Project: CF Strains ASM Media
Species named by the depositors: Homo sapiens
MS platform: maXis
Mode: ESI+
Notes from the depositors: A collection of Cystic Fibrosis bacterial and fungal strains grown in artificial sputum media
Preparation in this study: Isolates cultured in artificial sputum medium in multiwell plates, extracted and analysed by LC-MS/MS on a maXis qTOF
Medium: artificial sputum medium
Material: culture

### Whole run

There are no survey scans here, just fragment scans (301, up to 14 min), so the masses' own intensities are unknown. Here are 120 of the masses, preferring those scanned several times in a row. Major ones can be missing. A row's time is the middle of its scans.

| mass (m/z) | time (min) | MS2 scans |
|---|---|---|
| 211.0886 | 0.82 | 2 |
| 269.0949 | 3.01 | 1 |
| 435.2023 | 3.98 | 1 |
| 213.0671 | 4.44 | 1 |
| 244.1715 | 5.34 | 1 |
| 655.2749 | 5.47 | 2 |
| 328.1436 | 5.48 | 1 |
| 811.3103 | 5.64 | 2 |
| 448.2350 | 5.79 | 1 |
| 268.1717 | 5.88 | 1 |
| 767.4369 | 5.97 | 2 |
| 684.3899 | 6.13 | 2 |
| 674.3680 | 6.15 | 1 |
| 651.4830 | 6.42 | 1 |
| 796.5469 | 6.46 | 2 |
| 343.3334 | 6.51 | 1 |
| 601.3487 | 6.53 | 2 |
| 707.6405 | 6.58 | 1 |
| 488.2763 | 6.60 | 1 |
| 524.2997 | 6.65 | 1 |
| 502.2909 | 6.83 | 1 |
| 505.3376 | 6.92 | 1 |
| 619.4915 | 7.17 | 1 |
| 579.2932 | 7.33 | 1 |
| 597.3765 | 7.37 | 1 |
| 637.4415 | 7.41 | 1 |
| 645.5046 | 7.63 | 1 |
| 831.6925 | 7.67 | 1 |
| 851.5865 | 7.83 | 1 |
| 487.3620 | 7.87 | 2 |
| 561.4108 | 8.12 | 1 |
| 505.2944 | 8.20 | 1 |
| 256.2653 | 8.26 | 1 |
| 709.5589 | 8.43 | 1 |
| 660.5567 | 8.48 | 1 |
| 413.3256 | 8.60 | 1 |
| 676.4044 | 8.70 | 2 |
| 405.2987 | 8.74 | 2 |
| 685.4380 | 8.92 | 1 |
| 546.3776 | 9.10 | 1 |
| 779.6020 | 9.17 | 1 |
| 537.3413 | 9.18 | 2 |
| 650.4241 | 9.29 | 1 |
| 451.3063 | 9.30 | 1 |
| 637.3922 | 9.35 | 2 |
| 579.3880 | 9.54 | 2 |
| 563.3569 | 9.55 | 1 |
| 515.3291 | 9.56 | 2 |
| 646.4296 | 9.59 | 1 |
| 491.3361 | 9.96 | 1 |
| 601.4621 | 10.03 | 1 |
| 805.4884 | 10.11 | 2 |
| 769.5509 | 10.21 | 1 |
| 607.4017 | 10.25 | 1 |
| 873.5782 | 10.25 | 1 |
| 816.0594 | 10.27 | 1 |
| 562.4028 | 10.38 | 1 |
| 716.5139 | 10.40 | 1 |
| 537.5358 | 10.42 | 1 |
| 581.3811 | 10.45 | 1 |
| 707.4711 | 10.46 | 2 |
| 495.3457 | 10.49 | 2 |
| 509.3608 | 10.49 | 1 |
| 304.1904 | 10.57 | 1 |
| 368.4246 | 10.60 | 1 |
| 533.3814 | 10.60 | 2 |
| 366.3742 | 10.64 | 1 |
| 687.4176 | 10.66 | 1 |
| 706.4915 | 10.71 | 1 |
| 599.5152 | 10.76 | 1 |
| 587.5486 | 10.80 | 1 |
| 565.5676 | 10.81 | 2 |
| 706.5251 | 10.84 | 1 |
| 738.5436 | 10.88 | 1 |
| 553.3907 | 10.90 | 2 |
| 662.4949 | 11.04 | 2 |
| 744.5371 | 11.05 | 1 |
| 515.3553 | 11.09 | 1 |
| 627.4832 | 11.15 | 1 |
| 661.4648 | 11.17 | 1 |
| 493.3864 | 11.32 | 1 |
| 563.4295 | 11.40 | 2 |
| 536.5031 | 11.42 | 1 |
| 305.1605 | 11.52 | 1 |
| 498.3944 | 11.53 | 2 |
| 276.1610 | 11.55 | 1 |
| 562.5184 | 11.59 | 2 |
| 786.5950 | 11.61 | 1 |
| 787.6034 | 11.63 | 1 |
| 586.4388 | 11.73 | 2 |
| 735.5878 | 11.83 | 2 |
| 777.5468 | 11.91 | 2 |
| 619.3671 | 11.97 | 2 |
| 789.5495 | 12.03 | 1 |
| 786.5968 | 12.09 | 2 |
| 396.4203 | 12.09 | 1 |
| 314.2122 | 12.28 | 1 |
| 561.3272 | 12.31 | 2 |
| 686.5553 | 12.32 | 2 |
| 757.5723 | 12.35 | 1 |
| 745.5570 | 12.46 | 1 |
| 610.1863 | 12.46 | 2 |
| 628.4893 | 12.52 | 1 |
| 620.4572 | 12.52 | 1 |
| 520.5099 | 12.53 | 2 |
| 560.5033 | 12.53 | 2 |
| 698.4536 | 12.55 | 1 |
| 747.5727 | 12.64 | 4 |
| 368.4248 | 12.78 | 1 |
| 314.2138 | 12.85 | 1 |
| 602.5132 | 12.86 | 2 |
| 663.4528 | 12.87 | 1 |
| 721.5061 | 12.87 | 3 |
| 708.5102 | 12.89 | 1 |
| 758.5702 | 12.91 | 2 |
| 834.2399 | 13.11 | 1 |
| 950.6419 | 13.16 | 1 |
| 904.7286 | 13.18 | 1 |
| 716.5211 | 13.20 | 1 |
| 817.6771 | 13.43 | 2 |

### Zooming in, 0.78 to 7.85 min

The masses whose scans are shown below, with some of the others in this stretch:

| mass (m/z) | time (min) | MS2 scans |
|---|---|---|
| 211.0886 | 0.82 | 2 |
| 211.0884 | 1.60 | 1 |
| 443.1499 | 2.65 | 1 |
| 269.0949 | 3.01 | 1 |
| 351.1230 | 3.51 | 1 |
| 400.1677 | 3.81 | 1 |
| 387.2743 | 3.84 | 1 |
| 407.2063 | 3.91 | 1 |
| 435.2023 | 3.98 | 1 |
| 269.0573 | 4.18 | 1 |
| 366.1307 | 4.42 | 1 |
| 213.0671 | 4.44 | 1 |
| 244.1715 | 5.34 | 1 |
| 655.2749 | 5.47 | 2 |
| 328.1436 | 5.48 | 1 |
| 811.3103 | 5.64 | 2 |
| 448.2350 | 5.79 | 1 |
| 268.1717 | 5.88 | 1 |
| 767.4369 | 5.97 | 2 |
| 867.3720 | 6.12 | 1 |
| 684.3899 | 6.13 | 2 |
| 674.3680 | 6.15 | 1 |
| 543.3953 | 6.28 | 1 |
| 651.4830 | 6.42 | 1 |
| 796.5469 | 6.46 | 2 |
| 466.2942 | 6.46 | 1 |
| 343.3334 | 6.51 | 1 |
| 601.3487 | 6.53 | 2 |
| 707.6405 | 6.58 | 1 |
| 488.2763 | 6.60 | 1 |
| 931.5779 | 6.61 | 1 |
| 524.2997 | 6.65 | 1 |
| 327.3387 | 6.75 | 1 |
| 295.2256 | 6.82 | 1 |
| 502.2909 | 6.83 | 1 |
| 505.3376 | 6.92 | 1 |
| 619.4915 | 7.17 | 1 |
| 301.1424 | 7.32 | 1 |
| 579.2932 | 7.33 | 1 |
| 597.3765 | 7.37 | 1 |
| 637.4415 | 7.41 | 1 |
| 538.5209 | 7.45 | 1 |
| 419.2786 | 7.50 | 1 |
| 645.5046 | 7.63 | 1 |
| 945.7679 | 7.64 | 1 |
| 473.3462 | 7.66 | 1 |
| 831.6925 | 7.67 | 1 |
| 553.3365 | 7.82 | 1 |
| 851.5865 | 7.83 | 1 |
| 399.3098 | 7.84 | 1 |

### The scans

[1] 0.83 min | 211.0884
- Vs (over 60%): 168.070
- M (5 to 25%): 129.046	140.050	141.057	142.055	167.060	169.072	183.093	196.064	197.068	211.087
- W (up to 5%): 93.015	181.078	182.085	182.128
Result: Ion formula probably C13H11N2O+. This scan alone may not settle the call.

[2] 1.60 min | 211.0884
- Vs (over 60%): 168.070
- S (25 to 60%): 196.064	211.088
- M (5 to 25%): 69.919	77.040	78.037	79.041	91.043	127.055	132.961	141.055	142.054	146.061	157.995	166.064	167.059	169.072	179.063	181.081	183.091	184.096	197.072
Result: Composition C13H11N2O+; not identified further. This scan alone may not settle the call. Some main peaks are unassigned, so the spectrum may be mixed.

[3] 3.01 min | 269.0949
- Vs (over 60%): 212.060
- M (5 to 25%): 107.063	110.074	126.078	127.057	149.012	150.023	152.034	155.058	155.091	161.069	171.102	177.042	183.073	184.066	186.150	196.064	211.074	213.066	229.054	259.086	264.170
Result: Tentative formulas, best first: C12H17N2O3S+ 0.11. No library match.

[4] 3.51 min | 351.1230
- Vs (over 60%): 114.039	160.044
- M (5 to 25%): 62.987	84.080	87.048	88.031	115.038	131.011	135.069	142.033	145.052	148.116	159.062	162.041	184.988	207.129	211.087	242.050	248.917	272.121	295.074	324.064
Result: Low-mass fragments fit 84.080 C5H10N+. No confident formula. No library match.

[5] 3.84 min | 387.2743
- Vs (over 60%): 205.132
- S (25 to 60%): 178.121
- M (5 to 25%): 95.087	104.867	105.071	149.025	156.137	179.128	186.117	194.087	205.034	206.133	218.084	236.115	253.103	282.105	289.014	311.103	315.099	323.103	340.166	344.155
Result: Ion formula probably C20H36N4NaO2+. This scan alone may not settle the call.
Fragment ions: m/z 105.071 C8H9+

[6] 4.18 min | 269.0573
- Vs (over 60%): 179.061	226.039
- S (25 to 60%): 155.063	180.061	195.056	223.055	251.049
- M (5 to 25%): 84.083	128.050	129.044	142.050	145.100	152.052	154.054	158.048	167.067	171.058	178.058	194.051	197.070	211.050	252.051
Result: Tentatively Phenazine-1,6-dicarboxylic acid, O=C(O)c1cccc2nc3c(C(=O)O)cccc3nc12 or a related isomer (C14H8N2O4, [M+H]+).

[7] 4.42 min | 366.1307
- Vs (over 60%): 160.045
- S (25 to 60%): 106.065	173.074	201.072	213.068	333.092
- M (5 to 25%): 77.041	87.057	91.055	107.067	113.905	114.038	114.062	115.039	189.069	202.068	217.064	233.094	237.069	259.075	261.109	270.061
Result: Low-mass fragments fit 106.065 C7H8N+, 91.055 C7H7+. No confident formula. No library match.

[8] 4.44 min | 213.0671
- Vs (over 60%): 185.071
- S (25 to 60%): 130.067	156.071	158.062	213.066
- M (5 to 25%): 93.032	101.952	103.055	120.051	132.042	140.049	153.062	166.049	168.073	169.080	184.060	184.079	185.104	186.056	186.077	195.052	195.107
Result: [M+H]+ of C12H8N2O2; best candidate, uncertain: 2-Amino-3H-phenoxazin-3-one, Nc1cc2nc3ccccc3oc-2cc1=O.

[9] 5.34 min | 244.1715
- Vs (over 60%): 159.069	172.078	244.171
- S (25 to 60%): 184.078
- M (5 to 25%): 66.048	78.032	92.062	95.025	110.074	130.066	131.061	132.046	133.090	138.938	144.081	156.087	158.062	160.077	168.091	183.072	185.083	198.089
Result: C16H22NO+; most likely C16H21NO as [M+H]+. No structure assigned.

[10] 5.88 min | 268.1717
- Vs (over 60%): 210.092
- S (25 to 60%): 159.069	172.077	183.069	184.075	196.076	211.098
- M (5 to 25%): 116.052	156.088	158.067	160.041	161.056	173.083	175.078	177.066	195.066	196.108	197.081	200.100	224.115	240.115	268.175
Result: Tentative formulas, best first: C18H22NO+ 0.62. If right, neutral C18H21NO, [M+H]+. Assuming C18H22NO+: assigned product ions: 210.092 C14H12NO+, 196.076 C13H10NO+, 184.075 C12H10NO+. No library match.

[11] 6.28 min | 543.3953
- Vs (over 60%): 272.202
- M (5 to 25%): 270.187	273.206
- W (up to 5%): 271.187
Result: Ion formula probably C36H51N2O2+.
Fragment ions: m/z 272.202 C18H26NO+; m/z 270.187 C18H24NO+

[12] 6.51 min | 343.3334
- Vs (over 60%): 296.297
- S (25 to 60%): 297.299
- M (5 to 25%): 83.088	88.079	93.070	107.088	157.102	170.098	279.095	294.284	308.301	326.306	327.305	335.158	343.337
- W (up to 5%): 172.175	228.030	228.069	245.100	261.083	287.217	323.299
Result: Ion formula probably C20H43N2O2+. This scan alone may not settle the call.
Fragment ions: m/z 326.306 C20H40NO2+; m/z 296.297 C19H38NO+; m/z 93.070 C7H9+

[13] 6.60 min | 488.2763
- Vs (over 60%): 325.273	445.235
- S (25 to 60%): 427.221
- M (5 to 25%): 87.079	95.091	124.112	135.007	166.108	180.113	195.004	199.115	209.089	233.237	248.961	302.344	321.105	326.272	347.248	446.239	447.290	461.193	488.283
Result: A weak lead: LPE 17:1, C22H44NO7P, [M+Na]+.
Fragment ions: m/z 445.235 C20H39NaO7P+; m/z 427.221 C20H37NaO6P+; m/z 321.105 C11H23NaO7P+; m/z 166.108 C6H16NO4+; m/z 124.112 C8H14N+; m/z 87.079 C5H11O+

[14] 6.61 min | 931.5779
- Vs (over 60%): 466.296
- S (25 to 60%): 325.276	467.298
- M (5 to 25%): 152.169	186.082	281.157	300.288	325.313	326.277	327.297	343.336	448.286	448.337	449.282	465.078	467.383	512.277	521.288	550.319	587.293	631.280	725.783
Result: Comes out with scan 13, and together they fit one molecule, C22H44NO7P, as [M+Na]+ there and [2M+H]+ here. So this ion is probably C44H89N2O14P2+.
Fragment ions: m/z 343.336 C25H43+; m/z 325.313 C21H41O2+; m/z 300.288 C18H38NO2+

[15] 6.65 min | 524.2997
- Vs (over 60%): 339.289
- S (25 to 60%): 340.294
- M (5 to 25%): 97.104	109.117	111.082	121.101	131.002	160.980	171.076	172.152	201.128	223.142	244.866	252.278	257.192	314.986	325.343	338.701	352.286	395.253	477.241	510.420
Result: A weak lead: LPS 18:1, C24H46NO9P, [M+H]+.

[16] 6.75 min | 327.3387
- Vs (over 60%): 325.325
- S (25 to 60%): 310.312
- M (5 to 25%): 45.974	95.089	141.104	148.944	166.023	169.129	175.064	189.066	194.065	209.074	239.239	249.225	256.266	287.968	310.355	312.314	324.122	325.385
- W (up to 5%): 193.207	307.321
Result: Composition C20H43N2O+; not identified further. This scan alone may not settle the call. Some main peaks are unassigned, so the spectrum may be mixed.

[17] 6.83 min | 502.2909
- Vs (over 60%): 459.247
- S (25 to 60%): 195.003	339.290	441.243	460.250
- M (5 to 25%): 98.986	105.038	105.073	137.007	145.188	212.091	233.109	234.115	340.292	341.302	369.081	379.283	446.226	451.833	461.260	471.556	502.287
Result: Likely the lipid LPE 18:1 (C23H46NO7P, [M+Na]+).
Fragment ions: m/z 502.287 C23H46NNaO7P+ precursor; m/z 459.247 C21H41NaO7P+; m/z 446.226 C19H38NNaO7P+; m/z 379.283 C21H40NaO4+; m/z 195.003 C3H9NaO6P+

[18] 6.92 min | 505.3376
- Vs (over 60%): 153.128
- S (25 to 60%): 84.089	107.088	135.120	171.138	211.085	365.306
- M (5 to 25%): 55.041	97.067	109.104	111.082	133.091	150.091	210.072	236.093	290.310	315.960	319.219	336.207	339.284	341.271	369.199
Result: Composition C26H49O9+; not identified further. This scan alone may not settle the call. Some main peaks are unassigned, so the spectrum may be mixed.

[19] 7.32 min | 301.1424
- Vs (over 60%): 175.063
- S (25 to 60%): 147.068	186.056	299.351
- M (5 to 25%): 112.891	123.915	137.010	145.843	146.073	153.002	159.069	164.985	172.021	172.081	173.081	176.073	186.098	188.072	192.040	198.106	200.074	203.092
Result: Composition C16H22NaO4+; not identified further. This ion alone may not settle the call. Some main peaks are unassigned, so the spectrum may be mixed.

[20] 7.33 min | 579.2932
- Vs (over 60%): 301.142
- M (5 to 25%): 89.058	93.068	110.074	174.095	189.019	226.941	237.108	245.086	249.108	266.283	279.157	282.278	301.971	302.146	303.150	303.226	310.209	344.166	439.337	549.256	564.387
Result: Ion formula probably C32H44NaO8+.
Fragment ions: m/z 249.108 C12H18NaO4+; m/z 237.108 C11H18NaO4+

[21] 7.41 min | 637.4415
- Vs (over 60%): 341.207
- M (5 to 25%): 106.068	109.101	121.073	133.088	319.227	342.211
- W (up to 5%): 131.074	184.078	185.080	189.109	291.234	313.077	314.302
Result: Ion formula probably C35H61N2O8+. This scan alone may not settle the call.
Fragment ions: m/z 341.207 C17H29N2O5+; m/z 319.227 C20H31O3+; m/z 291.234 C19H31O2+; m/z 185.080 C9H13O4+; m/z 109.101 C8H13+

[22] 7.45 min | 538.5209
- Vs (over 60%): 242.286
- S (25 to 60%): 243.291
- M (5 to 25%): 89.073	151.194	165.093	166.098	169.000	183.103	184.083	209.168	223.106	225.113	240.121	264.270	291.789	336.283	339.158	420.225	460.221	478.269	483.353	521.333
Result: Ion formula probably C34H68NO3+. Some main peaks are unassigned, so the spectrum may be mixed.

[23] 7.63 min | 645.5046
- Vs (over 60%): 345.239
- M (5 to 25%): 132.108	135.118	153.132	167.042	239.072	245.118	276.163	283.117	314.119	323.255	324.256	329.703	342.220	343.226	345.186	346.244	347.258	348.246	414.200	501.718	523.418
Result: Low-mass fragments fit 135.118 C10H15+. Tentative formulas, best first: C35H69N2O8+ 0.12. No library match.

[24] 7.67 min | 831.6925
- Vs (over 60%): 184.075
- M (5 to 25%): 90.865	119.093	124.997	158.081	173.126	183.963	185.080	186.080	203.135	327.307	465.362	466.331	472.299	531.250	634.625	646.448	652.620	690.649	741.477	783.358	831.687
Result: Ion formula probably C47H96N2O7P+.
Fragment ions: m/z 831.687 C47H96N2O7P+ precursor; m/z 690.649 C41H89NO4P+; m/z 634.625 C45H80N+; m/z 466.331 C23H49NO6P+; m/z 327.307 C24H39+; m/z 183.963 C2H3NO7P+; m/z 158.081 C7H12NO3+; m/z 124.997 C4HN2O3+

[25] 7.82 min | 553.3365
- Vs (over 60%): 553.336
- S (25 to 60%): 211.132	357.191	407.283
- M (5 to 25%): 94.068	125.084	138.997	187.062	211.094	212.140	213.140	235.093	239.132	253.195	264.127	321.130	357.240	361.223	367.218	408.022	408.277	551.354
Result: Composition C28H50NaO9+; not identified further. This scan alone may not settle the call.

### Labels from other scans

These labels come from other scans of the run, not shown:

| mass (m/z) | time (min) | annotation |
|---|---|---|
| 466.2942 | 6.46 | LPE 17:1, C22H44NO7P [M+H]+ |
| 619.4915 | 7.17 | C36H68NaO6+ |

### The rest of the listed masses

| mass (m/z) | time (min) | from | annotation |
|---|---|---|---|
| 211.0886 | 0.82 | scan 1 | tentatively C13H11N2O+ |
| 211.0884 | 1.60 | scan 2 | probably C13H11N2O+ (the spectrum may be mixed) |
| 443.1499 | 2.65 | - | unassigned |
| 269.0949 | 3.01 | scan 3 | unassigned |
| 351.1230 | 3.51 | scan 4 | unassigned |
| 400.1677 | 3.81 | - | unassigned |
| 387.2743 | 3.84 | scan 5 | tentatively C20H36N4NaO2+ |
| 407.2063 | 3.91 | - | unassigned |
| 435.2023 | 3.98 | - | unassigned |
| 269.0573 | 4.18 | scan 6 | tentatively Phenazine-1,6-dicarboxylic acid or an isomer, C14H8N2O4 [M+H]+ |
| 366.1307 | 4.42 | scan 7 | unassigned |
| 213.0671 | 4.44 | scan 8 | tentatively 2-Amino-3H-phenoxazin-3-one, C12H8N2O2 [M+H]+ |
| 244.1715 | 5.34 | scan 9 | probably C16H21NO [M+H]+ |
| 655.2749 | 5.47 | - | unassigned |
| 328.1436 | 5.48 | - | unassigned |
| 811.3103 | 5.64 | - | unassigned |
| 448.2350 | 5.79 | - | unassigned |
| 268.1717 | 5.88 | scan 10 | unassigned |
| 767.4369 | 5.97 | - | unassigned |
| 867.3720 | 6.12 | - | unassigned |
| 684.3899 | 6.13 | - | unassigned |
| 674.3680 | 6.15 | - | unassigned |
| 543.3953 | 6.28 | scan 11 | tentatively C36H51N2O2+ |
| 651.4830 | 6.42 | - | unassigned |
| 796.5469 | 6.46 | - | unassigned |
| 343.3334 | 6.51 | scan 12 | tentatively C20H43N2O2+ |
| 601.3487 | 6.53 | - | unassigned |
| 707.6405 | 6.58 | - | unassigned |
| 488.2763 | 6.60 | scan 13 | tentatively LPE 17:1, C22H44NO7P [M+Na]+, often an added standard |
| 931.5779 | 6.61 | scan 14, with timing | probably [2M+H]+ of the molecule that gives 488.2763 (tentatively LPE 17:1), often an added standard |
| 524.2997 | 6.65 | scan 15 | tentatively LPS 18:1, C24H46NO9P [M+H]+ |
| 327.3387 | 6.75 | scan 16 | probably C20H43N2O+ (the spectrum may be mixed) |
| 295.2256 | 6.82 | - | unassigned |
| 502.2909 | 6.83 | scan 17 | likely LPE 18:1, C23H46NO7P [M+Na]+ |
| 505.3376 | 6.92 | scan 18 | probably C26H49O9+ (the spectrum may be mixed) |
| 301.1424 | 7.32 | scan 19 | probably C16H22NaO4+ (the spectrum may be mixed) |
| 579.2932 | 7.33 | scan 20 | tentatively C32H44NaO8+ |
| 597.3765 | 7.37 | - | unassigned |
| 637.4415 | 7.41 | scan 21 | tentatively C35H61N2O8+ |
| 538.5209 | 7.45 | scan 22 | tentatively C34H68NO3+ (the spectrum may be mixed) |
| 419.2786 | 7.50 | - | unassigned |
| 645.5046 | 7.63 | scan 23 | unassigned |
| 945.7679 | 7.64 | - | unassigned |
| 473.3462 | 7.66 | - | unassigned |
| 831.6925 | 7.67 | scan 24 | tentatively C47H96N2O7P+ |
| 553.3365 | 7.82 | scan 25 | probably C28H50NaO9+ |
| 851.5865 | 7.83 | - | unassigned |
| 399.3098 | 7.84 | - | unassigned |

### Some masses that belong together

- At 6.60 min, 2 masses probably come from one molecule, tentatively LPE 17:1 (C22H44NO7P), often an added standard: 488.2763 [M+Na]+ and 931.5779 [2M+H]+.